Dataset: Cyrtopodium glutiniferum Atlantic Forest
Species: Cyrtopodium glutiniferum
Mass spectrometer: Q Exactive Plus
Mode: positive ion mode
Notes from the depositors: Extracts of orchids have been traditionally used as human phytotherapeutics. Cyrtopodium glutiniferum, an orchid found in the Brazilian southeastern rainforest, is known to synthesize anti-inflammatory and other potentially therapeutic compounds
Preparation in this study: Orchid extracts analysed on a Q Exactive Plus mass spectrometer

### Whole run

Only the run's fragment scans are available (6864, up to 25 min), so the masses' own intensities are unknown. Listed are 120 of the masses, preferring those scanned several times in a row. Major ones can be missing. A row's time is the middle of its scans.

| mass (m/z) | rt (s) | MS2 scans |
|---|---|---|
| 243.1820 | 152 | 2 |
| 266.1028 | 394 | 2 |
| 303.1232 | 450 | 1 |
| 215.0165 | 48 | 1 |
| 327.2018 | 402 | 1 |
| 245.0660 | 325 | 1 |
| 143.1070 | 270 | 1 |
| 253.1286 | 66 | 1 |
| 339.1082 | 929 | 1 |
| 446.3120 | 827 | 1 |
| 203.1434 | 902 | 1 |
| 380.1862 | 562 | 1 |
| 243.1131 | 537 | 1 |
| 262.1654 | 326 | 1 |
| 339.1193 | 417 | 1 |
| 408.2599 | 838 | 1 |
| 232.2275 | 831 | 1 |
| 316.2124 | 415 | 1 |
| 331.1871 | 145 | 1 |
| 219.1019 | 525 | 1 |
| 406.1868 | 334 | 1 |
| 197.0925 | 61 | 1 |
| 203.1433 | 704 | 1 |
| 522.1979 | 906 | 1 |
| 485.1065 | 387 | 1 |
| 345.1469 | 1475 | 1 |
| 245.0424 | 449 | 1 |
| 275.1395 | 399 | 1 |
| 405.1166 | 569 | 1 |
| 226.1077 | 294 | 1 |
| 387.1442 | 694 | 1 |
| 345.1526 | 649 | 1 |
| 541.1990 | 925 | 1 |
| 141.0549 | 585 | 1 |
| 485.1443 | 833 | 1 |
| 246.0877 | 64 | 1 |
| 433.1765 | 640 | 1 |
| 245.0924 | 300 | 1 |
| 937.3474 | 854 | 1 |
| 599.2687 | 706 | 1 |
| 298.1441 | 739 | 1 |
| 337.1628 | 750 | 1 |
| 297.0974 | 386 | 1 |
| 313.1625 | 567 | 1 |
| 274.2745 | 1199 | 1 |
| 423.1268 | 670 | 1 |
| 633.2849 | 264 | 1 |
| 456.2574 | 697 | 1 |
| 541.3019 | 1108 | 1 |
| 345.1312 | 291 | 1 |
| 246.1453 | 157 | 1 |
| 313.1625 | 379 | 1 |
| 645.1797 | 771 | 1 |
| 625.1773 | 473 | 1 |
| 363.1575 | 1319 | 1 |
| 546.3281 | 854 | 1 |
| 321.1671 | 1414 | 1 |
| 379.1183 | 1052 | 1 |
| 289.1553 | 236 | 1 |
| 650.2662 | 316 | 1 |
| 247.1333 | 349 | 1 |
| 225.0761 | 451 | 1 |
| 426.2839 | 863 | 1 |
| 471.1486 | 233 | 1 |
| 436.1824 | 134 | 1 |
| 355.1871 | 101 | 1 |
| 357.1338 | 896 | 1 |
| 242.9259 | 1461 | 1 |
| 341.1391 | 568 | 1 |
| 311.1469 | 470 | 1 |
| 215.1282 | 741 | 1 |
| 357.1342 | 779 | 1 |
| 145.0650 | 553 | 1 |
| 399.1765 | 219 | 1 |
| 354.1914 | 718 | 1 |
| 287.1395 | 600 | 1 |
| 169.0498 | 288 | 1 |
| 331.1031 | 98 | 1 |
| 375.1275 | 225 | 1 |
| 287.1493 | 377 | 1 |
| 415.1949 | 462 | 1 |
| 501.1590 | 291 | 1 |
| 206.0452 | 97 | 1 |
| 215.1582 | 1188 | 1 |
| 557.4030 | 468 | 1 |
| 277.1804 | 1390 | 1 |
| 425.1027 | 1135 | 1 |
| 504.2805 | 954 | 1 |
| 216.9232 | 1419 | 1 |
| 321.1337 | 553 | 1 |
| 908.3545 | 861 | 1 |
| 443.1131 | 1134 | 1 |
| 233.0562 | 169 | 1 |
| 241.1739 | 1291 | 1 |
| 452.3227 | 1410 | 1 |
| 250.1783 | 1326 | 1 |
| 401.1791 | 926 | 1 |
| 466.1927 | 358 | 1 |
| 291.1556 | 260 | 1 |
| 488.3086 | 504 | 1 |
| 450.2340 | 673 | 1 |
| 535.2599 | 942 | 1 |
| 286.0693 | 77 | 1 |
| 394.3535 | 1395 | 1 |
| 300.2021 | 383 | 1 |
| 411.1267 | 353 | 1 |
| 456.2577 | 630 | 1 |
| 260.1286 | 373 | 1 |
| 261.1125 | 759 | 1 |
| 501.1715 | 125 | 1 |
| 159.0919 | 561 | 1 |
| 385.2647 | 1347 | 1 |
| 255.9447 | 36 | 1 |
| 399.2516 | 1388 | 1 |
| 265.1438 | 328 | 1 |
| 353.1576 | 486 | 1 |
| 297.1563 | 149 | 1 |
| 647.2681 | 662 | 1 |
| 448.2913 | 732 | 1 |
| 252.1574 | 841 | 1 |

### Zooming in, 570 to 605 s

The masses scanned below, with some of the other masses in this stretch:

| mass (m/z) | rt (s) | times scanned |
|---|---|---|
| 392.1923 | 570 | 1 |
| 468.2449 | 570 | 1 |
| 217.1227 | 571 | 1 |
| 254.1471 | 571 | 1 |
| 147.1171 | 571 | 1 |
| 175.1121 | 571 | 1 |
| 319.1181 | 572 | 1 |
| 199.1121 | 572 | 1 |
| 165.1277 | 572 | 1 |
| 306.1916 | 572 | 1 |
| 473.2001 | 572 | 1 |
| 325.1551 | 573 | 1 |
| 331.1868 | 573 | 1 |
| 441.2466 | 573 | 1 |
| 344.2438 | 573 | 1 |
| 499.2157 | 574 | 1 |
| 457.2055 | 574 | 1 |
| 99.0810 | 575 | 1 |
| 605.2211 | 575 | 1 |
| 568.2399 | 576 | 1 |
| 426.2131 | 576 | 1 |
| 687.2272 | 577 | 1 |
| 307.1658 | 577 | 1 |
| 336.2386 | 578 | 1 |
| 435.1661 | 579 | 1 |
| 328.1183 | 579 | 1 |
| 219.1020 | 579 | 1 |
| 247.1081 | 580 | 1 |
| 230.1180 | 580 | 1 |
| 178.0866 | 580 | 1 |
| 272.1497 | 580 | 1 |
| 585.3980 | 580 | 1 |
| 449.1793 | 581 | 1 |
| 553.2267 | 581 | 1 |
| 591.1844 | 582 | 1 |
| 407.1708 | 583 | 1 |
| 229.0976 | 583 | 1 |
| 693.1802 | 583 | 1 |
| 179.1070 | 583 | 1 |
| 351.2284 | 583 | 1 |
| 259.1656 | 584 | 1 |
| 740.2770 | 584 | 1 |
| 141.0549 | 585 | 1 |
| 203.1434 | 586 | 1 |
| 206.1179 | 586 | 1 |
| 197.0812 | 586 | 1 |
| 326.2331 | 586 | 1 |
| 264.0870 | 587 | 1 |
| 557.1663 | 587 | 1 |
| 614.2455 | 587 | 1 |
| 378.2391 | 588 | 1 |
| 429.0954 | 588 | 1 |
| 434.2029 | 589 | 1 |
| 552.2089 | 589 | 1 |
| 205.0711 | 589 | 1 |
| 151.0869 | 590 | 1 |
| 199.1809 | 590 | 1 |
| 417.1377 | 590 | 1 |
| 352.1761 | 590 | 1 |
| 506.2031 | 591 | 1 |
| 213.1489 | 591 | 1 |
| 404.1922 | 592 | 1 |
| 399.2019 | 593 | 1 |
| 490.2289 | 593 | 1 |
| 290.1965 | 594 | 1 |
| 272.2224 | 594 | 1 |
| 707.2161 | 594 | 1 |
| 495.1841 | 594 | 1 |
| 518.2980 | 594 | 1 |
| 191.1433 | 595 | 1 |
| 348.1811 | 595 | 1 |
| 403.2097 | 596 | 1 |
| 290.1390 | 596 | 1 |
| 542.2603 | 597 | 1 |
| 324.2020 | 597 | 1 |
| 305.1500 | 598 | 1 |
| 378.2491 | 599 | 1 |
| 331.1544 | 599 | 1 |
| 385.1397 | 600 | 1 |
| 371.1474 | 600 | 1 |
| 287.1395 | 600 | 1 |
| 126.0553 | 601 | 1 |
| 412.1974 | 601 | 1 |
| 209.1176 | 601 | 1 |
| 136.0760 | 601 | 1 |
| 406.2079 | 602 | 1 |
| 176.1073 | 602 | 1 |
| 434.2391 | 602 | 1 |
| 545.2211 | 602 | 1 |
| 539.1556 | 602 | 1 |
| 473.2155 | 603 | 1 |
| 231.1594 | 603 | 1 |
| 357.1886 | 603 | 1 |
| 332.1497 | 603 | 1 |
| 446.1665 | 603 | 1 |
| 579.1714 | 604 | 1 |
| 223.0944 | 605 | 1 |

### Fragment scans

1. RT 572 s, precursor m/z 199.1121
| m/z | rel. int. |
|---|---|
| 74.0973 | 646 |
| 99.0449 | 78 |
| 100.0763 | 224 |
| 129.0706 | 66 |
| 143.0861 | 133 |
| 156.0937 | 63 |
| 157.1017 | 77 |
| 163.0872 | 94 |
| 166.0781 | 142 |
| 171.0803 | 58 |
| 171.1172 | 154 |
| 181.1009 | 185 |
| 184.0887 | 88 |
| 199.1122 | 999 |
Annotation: Ion formula C14H15O+; adduct and structure open. This ion alone may not settle the call.

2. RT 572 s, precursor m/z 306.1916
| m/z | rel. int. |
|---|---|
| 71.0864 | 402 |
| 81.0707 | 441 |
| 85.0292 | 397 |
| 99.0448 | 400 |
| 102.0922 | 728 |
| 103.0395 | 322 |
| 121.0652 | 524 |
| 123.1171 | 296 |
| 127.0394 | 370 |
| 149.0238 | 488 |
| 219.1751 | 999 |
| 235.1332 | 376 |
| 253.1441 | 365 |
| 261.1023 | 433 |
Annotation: Tentative composition C14H28NO6+. This ion alone may not settle the call. Estimated probability 0.71.

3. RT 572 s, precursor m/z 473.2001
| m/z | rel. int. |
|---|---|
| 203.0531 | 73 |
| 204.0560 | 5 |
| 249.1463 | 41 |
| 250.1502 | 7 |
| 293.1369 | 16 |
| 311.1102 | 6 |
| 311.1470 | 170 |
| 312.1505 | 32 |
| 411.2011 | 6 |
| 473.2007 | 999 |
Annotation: Ion C20H34NaO11+, likely [M+Na]+ of C20H34O11; structure open.

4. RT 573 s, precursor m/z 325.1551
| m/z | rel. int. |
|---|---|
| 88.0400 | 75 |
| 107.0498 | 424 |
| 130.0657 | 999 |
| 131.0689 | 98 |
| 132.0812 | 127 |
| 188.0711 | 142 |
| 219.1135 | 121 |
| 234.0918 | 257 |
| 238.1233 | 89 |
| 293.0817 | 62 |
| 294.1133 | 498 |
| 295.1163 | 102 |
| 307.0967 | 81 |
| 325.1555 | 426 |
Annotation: Ion C19H21N2O3+, likely [M+H]+ of C19H20N2O3; structure open. Estimated probability 0.82.

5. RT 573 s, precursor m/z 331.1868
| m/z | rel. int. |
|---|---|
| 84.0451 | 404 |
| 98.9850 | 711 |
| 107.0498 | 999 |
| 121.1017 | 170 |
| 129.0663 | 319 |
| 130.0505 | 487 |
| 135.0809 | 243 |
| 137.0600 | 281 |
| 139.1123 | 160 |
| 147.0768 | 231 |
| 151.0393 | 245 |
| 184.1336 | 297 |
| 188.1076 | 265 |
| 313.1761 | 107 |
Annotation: Ion C15H27N2O6+, likely [M+H]+ of C15H26N2O6; structure open. A better scan would help confirm this. Estimated probability 0.88.
Candidates for C15H26N2O6 [M+H]+, with the chance of each:
- NC(=O)CCC(NC(=O)CCCCCCCCC(=O)O)C(=O)O (in silico) 0.10
- not listed 0.90

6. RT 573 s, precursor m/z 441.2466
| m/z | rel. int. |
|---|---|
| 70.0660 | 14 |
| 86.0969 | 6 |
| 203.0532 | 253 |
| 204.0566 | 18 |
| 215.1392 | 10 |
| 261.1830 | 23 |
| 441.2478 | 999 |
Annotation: Ion C21H38NaO8+, likely [M+Na]+ of C21H38O8; structure open. Estimated probability 0.96.

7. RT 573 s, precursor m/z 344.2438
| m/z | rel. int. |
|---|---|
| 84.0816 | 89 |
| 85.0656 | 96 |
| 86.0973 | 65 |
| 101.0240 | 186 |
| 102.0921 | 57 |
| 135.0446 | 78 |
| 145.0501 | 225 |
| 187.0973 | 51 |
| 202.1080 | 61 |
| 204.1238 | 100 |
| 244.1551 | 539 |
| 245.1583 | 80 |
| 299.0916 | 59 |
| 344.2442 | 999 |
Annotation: Ion C18H34NO5+, likely [M+H]+ of C18H33NO5; structure open. Estimated probability 0.81.

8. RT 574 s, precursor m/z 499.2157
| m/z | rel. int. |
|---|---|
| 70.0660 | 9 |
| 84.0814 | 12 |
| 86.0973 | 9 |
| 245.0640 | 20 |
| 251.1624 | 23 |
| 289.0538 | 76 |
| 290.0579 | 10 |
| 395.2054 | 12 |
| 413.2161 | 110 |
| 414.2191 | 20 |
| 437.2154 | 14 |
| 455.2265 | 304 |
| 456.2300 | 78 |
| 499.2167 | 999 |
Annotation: Ion C22H36NaO11+, likely [M+Na]+ of C22H36O11; structure open. Estimated probability 0.95.

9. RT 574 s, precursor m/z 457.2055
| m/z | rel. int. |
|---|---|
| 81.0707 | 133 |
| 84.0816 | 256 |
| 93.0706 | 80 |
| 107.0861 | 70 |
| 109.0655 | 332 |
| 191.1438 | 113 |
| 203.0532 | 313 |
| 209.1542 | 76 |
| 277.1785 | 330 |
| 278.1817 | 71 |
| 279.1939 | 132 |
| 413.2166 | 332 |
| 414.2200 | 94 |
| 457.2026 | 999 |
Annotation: Neutral losses: CO2 to 413.2166. By mass alone: 109.0655 C7H9O+, 107.0861 C8H11+, 93.0706 C7H9+, 84.0816 C5H10N+, 81.0707 C6H9+. Often a marker: 84.0816 (lysine or pipecolate immonium); isomers are possible.

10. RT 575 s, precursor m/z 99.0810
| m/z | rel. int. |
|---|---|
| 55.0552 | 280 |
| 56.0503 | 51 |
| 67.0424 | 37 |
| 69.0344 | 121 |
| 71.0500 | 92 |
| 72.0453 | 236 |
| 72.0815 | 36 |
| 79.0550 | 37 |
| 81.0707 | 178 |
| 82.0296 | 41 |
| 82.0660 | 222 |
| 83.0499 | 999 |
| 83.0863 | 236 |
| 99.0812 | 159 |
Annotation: Ion C6H11O+, likely [M+H]+ of C6H10O; structure open. Estimated probability 0.94.

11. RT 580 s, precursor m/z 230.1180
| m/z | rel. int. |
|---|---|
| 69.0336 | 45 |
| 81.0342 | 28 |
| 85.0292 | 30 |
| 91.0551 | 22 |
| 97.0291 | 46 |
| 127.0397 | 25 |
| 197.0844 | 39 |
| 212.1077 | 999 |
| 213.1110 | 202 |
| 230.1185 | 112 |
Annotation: Ion C14H16NO2+, likely [M+H]+ of C14H15NO2; structure open. Estimated probability 0.97.
Candidates for C14H15NO2 [M+H]+, with the chance of each:
- 4-[(2-hydroxy-2-phenylethyl)amino]phenol, Oc1ccc(NCC(O)c2ccccc2)cc1 0.19
- not listed 0.81

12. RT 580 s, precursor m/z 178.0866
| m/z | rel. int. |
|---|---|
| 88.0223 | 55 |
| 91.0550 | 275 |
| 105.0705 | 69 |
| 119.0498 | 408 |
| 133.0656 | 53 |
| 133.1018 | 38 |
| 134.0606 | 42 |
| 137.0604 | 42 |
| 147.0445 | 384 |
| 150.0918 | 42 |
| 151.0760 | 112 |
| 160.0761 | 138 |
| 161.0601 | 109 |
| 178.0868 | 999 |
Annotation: Ion formula C10H12NO2+; adduct and structure open. Estimated probability 0.99.

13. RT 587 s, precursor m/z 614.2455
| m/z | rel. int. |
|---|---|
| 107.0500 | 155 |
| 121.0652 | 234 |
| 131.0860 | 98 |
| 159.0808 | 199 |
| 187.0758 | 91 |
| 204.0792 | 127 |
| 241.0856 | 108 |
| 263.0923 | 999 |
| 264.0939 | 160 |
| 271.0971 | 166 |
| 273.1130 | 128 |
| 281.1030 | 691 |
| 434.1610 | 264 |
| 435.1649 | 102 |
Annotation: Ion formula C28H40NO14+; adduct and structure open. Estimated probability 1.00. Likely class: Lignan glycosides.

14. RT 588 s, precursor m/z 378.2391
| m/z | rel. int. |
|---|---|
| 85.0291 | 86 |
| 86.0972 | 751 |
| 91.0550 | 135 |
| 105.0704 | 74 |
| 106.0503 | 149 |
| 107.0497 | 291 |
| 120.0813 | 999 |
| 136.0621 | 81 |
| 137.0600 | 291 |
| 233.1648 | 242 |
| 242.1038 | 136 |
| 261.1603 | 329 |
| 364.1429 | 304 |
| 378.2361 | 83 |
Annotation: Ion C20H32N3O4+, likely [M+H]+ of C20H31N3O4; structure open. Estimated probability 0.98.
Candidates for C20H31N3O4 [M+H]+, with the chance of each:
- Ile-Phe-Val, CCC(C)C(N)C(=O)NC(Cc1ccccc1)C(=O)NC(C(=O)O)C(C)C 0.12
- not listed 0.88

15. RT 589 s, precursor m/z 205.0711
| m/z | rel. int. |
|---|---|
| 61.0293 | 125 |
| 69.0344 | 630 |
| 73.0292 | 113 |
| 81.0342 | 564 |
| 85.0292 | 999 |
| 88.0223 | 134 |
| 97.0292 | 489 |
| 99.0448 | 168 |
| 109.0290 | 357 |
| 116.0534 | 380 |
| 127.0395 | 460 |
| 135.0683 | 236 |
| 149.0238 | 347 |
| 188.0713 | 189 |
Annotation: Ion formula C8H13O6+; adduct and structure open. Estimated probability 0.99.

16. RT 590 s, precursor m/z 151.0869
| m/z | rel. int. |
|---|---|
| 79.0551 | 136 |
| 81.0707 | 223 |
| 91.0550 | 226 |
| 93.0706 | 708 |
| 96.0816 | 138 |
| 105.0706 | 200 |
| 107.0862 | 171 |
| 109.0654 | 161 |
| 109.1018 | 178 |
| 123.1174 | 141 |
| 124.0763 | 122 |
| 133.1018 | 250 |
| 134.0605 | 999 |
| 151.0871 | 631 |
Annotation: Ion formula C8H11N2O+; adduct and structure open. Estimated probability 0.99.

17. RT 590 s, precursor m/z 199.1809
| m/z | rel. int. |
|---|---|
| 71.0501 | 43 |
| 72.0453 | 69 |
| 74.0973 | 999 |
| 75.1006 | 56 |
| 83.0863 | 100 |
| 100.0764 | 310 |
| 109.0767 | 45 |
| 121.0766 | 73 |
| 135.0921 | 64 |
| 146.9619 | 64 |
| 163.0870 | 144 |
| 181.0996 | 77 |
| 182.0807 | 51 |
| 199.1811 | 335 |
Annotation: Ion C11H23N2O+, likely [M+H]+ of C11H22N2O; structure open. Estimated probability 0.95. Likely class: Organic carbonic acids and derivatives.
Candidates for C11H22N2O [M+H]+, with the chance of each:
- 3-cyclohexyl-1,1-diethylurea, CCN(CC)C(=O)NC1CCCCC1 0.16
- 3-(cyclopentylmethyl)-1,1-diethylurea, CCN(CC)C(=O)NCC1CCCC1 0.05
- not listed 0.79

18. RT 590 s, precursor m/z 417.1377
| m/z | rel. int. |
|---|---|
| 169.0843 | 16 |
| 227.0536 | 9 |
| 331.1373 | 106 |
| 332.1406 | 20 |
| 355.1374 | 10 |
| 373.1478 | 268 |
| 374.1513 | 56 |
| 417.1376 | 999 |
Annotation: Ion C16H26NaO11+, likely [M+Na]+ of C16H26O11; structure open. Estimated probability 0.98.

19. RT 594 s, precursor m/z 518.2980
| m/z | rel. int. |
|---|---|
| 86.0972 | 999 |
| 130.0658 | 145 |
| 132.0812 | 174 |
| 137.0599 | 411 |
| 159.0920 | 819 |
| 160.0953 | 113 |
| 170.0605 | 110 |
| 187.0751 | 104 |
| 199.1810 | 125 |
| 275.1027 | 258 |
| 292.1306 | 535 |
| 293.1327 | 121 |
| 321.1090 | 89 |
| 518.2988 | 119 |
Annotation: Ion C26H40N5O6+, likely [M+H]+ of C26H39N5O6; structure open. Estimated probability 1.00.

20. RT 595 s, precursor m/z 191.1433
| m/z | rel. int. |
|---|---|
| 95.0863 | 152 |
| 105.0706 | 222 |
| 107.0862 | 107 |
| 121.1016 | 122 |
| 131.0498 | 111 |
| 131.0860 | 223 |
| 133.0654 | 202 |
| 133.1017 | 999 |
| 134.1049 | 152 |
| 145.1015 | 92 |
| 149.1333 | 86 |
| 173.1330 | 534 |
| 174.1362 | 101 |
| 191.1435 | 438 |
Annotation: Ion formula C13H19O+; adduct and structure open. Estimated probability 1.00.

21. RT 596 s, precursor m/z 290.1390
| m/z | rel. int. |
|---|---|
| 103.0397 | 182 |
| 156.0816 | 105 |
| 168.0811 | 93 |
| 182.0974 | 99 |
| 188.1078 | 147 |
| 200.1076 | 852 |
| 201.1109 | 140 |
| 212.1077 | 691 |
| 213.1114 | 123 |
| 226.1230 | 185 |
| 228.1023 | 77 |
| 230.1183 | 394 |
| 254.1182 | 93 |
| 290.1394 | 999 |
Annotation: Ion formula C16H20NO4+; adduct and structure open. Estimated probability 0.98.

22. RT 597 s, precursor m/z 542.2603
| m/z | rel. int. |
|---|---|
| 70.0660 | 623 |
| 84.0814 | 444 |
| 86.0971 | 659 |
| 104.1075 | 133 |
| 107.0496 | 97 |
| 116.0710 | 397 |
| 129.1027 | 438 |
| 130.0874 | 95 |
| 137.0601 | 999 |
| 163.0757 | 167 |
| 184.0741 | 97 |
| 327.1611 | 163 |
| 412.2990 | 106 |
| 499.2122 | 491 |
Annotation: Ion formula C26H40NO11+; adduct and structure open. Estimated probability 0.90.

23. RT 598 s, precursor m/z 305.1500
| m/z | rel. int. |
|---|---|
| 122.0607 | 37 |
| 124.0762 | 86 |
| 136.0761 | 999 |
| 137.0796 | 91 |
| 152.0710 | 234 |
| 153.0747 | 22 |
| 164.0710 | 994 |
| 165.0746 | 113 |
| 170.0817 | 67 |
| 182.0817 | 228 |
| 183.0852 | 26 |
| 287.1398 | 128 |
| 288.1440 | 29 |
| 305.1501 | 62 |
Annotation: Ion formula C16H21N2O4+; adduct and structure open. Estimated probability 1.00. Likely class: Pyridines and derivatives.

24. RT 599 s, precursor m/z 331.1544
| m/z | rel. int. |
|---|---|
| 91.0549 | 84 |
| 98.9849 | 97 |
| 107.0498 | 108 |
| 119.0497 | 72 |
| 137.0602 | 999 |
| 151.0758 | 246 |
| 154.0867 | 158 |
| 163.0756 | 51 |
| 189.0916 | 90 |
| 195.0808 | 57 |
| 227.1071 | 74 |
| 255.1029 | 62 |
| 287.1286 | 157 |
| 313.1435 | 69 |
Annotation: Ion formula C19H23O5+; adduct and structure open. Estimated probability 1.00.

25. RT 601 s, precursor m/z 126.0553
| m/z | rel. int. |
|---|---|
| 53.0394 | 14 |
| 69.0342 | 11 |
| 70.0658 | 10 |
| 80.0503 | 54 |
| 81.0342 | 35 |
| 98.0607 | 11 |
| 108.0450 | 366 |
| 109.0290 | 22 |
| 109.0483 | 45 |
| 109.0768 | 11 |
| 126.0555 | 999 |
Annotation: Ion formula C6H8NO2+; adduct and structure open. Estimated probability 1.00.

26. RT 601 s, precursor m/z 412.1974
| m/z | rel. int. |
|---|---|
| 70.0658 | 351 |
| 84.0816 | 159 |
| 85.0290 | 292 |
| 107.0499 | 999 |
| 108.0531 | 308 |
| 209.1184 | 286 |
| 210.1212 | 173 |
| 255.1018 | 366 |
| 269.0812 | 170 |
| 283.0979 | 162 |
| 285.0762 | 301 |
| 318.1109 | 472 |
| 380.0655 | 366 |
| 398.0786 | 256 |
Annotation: Tentative composition C20H30NO8+. Estimated probability 0.58.

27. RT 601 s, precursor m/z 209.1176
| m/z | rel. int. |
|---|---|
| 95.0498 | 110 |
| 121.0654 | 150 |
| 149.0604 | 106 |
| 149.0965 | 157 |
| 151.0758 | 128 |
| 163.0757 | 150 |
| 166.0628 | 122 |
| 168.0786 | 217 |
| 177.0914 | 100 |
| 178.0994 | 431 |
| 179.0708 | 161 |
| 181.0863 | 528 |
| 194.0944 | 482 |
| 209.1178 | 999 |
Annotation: Ion formula C12H17O3+; adduct and structure open. Estimated probability 1.00.
Candidates, with the chance of each:
- alpha-Asarone, CC=Cc1cc(OC)c(OC)cc1OC as [M+H]+ 0.10
- Isoelemicin, CC=Cc1cc(OC)c(OC)c(OC)c1 as [M+H]+ 0.10
- 1-(3,4,5-trimethoxyphenyl)propan-2-ol, COc1cc(CC(C)O)cc(OC)c1OC as [M+H-H2O]+ (in silico) 0.03
- not listed 0.77

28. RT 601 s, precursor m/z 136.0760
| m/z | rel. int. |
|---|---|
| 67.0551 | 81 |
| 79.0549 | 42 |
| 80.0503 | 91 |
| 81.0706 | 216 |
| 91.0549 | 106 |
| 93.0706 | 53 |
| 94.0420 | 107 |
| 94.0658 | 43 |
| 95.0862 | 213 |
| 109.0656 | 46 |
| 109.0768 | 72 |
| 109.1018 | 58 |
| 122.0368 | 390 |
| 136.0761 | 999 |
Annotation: Ion formula C8H10NO+; adduct and structure open. Estimated probability 1.00.

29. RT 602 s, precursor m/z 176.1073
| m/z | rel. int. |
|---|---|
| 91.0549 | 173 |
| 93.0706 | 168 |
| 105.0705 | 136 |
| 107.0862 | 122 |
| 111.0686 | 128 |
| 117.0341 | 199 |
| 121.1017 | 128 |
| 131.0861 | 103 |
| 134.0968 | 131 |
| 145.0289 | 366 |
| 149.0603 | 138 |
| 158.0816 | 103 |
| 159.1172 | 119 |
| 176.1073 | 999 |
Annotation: Tentative composition C11H14NO+. Estimated probability 0.82.

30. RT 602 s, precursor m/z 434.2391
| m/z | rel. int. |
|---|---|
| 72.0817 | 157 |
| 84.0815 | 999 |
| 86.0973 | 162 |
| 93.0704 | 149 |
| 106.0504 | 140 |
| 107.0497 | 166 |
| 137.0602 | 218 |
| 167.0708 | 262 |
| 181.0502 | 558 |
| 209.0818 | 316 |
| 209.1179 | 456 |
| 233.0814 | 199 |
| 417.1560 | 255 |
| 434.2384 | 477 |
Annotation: Tentative composition C20H36NO9+. This ion alone may not settle the call. Estimated probability 0.60.

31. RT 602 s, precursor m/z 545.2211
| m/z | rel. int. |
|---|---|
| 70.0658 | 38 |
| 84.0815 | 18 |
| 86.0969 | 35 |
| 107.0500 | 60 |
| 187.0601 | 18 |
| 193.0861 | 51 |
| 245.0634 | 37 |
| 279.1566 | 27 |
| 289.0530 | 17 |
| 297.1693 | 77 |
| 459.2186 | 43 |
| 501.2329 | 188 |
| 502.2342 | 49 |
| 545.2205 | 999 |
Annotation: Neutral losses: CO2 to 501.2329. By mass alone: 107.0500 C7H7O+, 86.0969 C5H12N+, 84.0815 C5H10N+, 70.0658 C4H8N+. Often a marker: 86.0969 (leucine or isoleucine immonium), 70.0658 (proline immonium); isomers are possible.

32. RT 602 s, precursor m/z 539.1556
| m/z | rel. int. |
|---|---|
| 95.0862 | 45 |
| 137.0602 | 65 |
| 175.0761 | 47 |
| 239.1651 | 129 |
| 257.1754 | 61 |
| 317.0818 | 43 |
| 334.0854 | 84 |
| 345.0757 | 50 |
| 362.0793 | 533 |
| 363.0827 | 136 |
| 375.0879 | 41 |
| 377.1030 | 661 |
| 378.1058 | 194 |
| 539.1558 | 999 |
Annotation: Tentative composition C28H27O11+. Estimated probability 0.59.

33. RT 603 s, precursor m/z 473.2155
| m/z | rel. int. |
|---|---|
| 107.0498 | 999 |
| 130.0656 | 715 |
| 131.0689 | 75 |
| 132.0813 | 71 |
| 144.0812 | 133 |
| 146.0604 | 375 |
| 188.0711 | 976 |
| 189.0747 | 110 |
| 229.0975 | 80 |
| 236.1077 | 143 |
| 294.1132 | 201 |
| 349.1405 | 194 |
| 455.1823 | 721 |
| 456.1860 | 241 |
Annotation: By mass alone: 146.0604 C9H8NO+, 144.0812 C10H10N+, 132.0813 C9H10N+, 130.0656 C9H8N+, 107.0498 C7H7O+. Often a marker: 130.0656 (indole methylene); isomers are possible.

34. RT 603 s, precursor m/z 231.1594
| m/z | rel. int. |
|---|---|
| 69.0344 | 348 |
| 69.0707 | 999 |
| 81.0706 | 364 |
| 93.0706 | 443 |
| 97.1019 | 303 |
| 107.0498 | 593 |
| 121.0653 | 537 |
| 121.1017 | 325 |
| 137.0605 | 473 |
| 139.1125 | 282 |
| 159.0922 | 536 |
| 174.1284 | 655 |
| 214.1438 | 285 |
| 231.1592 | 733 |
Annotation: By mass alone: 174.1284 C12H16N+, 159.0922 C10H11N2+, 139.1125 C9H15O+, 97.1019 C7H13+, 81.0706 C6H9+. Often a marker: 159.0922 (tryptophan immonium); isomers are possible.

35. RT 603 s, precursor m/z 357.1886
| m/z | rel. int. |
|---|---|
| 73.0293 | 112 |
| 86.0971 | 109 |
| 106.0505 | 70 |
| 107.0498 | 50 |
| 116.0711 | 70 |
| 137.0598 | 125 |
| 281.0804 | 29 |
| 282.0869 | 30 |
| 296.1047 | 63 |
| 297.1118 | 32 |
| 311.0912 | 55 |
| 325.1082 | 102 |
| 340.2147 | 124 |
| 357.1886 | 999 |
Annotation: By mass alone: 116.0711 C5H10NO2+, 107.0498 C7H7O+, 106.0505 C3H8NO3+, 86.0971 C5H12N+, 73.0293 C3H5O2+. Often a marker: 86.0971 (leucine or isoleucine immonium); isomers are possible.

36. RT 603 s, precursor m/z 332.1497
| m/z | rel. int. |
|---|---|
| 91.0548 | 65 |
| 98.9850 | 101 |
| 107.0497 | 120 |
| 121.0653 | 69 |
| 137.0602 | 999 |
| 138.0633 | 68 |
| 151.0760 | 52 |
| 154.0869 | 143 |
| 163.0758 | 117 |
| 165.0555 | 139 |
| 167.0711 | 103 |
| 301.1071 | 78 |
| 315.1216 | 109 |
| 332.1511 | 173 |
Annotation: Ion C18H22NO5+, likely [M+H]+ of C18H21NO5; structure open. Estimated probability 0.82.
Candidates for C18H21NO5 [M+H]+, with the chance of each:
- COc1cc(CCC(=O)NCCc2ccc(O)c(O)c2)ccc1O 0.26
- not listed 0.74

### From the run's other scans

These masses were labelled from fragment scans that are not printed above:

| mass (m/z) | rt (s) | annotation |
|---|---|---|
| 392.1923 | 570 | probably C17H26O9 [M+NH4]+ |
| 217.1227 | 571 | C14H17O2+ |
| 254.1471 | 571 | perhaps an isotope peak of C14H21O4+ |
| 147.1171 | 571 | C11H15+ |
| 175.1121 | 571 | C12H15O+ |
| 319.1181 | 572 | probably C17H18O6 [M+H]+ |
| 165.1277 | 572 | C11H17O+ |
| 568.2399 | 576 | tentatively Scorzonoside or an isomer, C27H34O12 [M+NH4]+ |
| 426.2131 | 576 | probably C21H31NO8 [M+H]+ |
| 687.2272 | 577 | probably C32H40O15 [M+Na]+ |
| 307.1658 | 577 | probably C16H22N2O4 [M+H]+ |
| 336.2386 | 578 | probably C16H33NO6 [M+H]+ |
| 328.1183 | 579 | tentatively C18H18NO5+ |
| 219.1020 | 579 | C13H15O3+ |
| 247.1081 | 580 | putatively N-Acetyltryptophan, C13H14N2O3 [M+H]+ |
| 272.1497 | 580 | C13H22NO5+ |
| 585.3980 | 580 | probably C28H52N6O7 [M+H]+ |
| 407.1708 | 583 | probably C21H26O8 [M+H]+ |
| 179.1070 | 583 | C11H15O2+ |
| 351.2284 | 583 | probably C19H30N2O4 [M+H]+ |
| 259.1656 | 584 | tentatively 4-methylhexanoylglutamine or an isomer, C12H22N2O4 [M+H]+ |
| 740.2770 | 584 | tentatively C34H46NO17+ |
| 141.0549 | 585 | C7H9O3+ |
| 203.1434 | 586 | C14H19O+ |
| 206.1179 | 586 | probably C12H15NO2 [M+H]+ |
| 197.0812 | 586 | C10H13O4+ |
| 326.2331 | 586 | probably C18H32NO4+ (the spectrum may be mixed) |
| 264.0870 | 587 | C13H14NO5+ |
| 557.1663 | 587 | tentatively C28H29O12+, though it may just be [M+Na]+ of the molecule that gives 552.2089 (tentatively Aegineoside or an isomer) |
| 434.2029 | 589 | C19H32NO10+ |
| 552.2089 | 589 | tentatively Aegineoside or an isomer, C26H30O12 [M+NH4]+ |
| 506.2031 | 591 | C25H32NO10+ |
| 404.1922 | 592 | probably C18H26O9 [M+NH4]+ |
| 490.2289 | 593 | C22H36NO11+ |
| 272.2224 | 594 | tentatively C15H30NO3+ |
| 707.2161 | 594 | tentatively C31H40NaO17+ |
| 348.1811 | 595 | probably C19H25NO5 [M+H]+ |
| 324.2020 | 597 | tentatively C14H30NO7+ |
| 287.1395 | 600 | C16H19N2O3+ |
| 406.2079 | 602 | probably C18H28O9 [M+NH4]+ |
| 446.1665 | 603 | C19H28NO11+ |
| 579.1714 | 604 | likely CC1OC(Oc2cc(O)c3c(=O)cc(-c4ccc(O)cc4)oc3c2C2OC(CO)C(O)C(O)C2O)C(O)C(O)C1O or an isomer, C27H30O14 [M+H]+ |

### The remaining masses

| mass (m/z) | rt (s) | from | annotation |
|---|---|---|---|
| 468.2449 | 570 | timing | probably [M+NH4]+ of the molecule that gives 473.2001 (C20H34O11) |
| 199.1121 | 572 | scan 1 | probably C14H15O+ |
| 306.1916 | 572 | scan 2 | tentatively C14H28NO6+ |
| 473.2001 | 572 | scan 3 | probably C20H34O11 [M+Na]+ |
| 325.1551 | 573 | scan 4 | probably C19H20N2O3 [M+H]+ |
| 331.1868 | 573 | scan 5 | probably C15H26N2O6 [M+H]+ |
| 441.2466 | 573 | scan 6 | probably C21H38O8 [M+Na]+ |
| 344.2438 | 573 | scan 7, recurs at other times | probably C18H33NO5 [M+H]+ (perhaps background, or a peak's tail) |
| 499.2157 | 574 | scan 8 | probably C22H36O11 [M+Na]+ |
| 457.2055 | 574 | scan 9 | not assigned |
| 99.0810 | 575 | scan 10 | probably C6H10O [M+H]+ |
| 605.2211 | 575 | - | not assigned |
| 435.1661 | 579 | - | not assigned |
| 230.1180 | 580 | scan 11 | probably C14H15NO2 [M+H]+ |
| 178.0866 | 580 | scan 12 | C10H12NO2+ |
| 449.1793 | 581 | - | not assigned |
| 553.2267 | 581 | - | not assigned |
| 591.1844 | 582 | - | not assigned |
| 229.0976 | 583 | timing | probably [M+H-H2O]+ of the molecule that gives 247.1081 (putatively N-Acetyltryptophan) |
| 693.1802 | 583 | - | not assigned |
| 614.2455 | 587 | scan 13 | C28H40NO14+ |
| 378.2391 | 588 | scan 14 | probably C20H31N3O4 [M+H]+ |
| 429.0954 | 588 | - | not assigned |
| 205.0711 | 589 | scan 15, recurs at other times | C8H13O6+ (perhaps background, or a peak's tail) |
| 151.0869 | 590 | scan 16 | C8H11N2O+ |
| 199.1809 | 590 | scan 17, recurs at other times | probably C11H22N2O [M+H]+ (perhaps background, or a peak's tail) |
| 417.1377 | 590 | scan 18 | probably C16H26O11 [M+Na]+ |
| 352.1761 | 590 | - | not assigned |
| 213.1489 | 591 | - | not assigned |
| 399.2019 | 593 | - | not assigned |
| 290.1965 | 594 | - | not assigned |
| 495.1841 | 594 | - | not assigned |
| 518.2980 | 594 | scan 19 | probably C26H39N5O6 [M+H]+ |
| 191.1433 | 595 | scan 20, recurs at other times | C13H19O+ (perhaps background, or a peak's tail) |
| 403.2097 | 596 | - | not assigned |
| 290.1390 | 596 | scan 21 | C16H20NO4+ |
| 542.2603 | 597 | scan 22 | C26H40NO11+ |
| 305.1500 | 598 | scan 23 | C16H21N2O4+ |
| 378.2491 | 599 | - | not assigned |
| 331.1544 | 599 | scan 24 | C19H23O5+ |
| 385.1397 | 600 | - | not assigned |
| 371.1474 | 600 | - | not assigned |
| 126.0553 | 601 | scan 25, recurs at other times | C6H8NO2+ (perhaps background, or a peak's tail) |
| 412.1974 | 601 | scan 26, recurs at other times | tentatively C20H30NO8+ (perhaps background, or a peak's tail) |
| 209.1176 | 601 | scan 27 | C12H17O3+ |
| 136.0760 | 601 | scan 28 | C8H10NO+ |
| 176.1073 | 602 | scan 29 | tentatively C11H14NO+ |
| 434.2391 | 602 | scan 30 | tentatively C20H36NO9+ |
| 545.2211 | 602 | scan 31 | not assigned |
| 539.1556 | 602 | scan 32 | tentatively C28H27O11+ |
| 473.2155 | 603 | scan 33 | not assigned |
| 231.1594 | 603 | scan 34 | not assigned |
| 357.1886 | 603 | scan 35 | not assigned |
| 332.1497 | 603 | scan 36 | probably C18H21NO5 [M+H]+ |
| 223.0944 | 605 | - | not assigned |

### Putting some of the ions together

- At 572 s, 2 masses probably come from one molecule, C20H34O11: 473.2001 [M+Na]+ and 468.2449 [M+NH4]+.
- At 580 s, 2 masses probably come from one molecule, putatively N-Acetyltryptophan (C13H14N2O3): 247.1081 [M+H]+ and 229.0976 [M+H-H2O]+.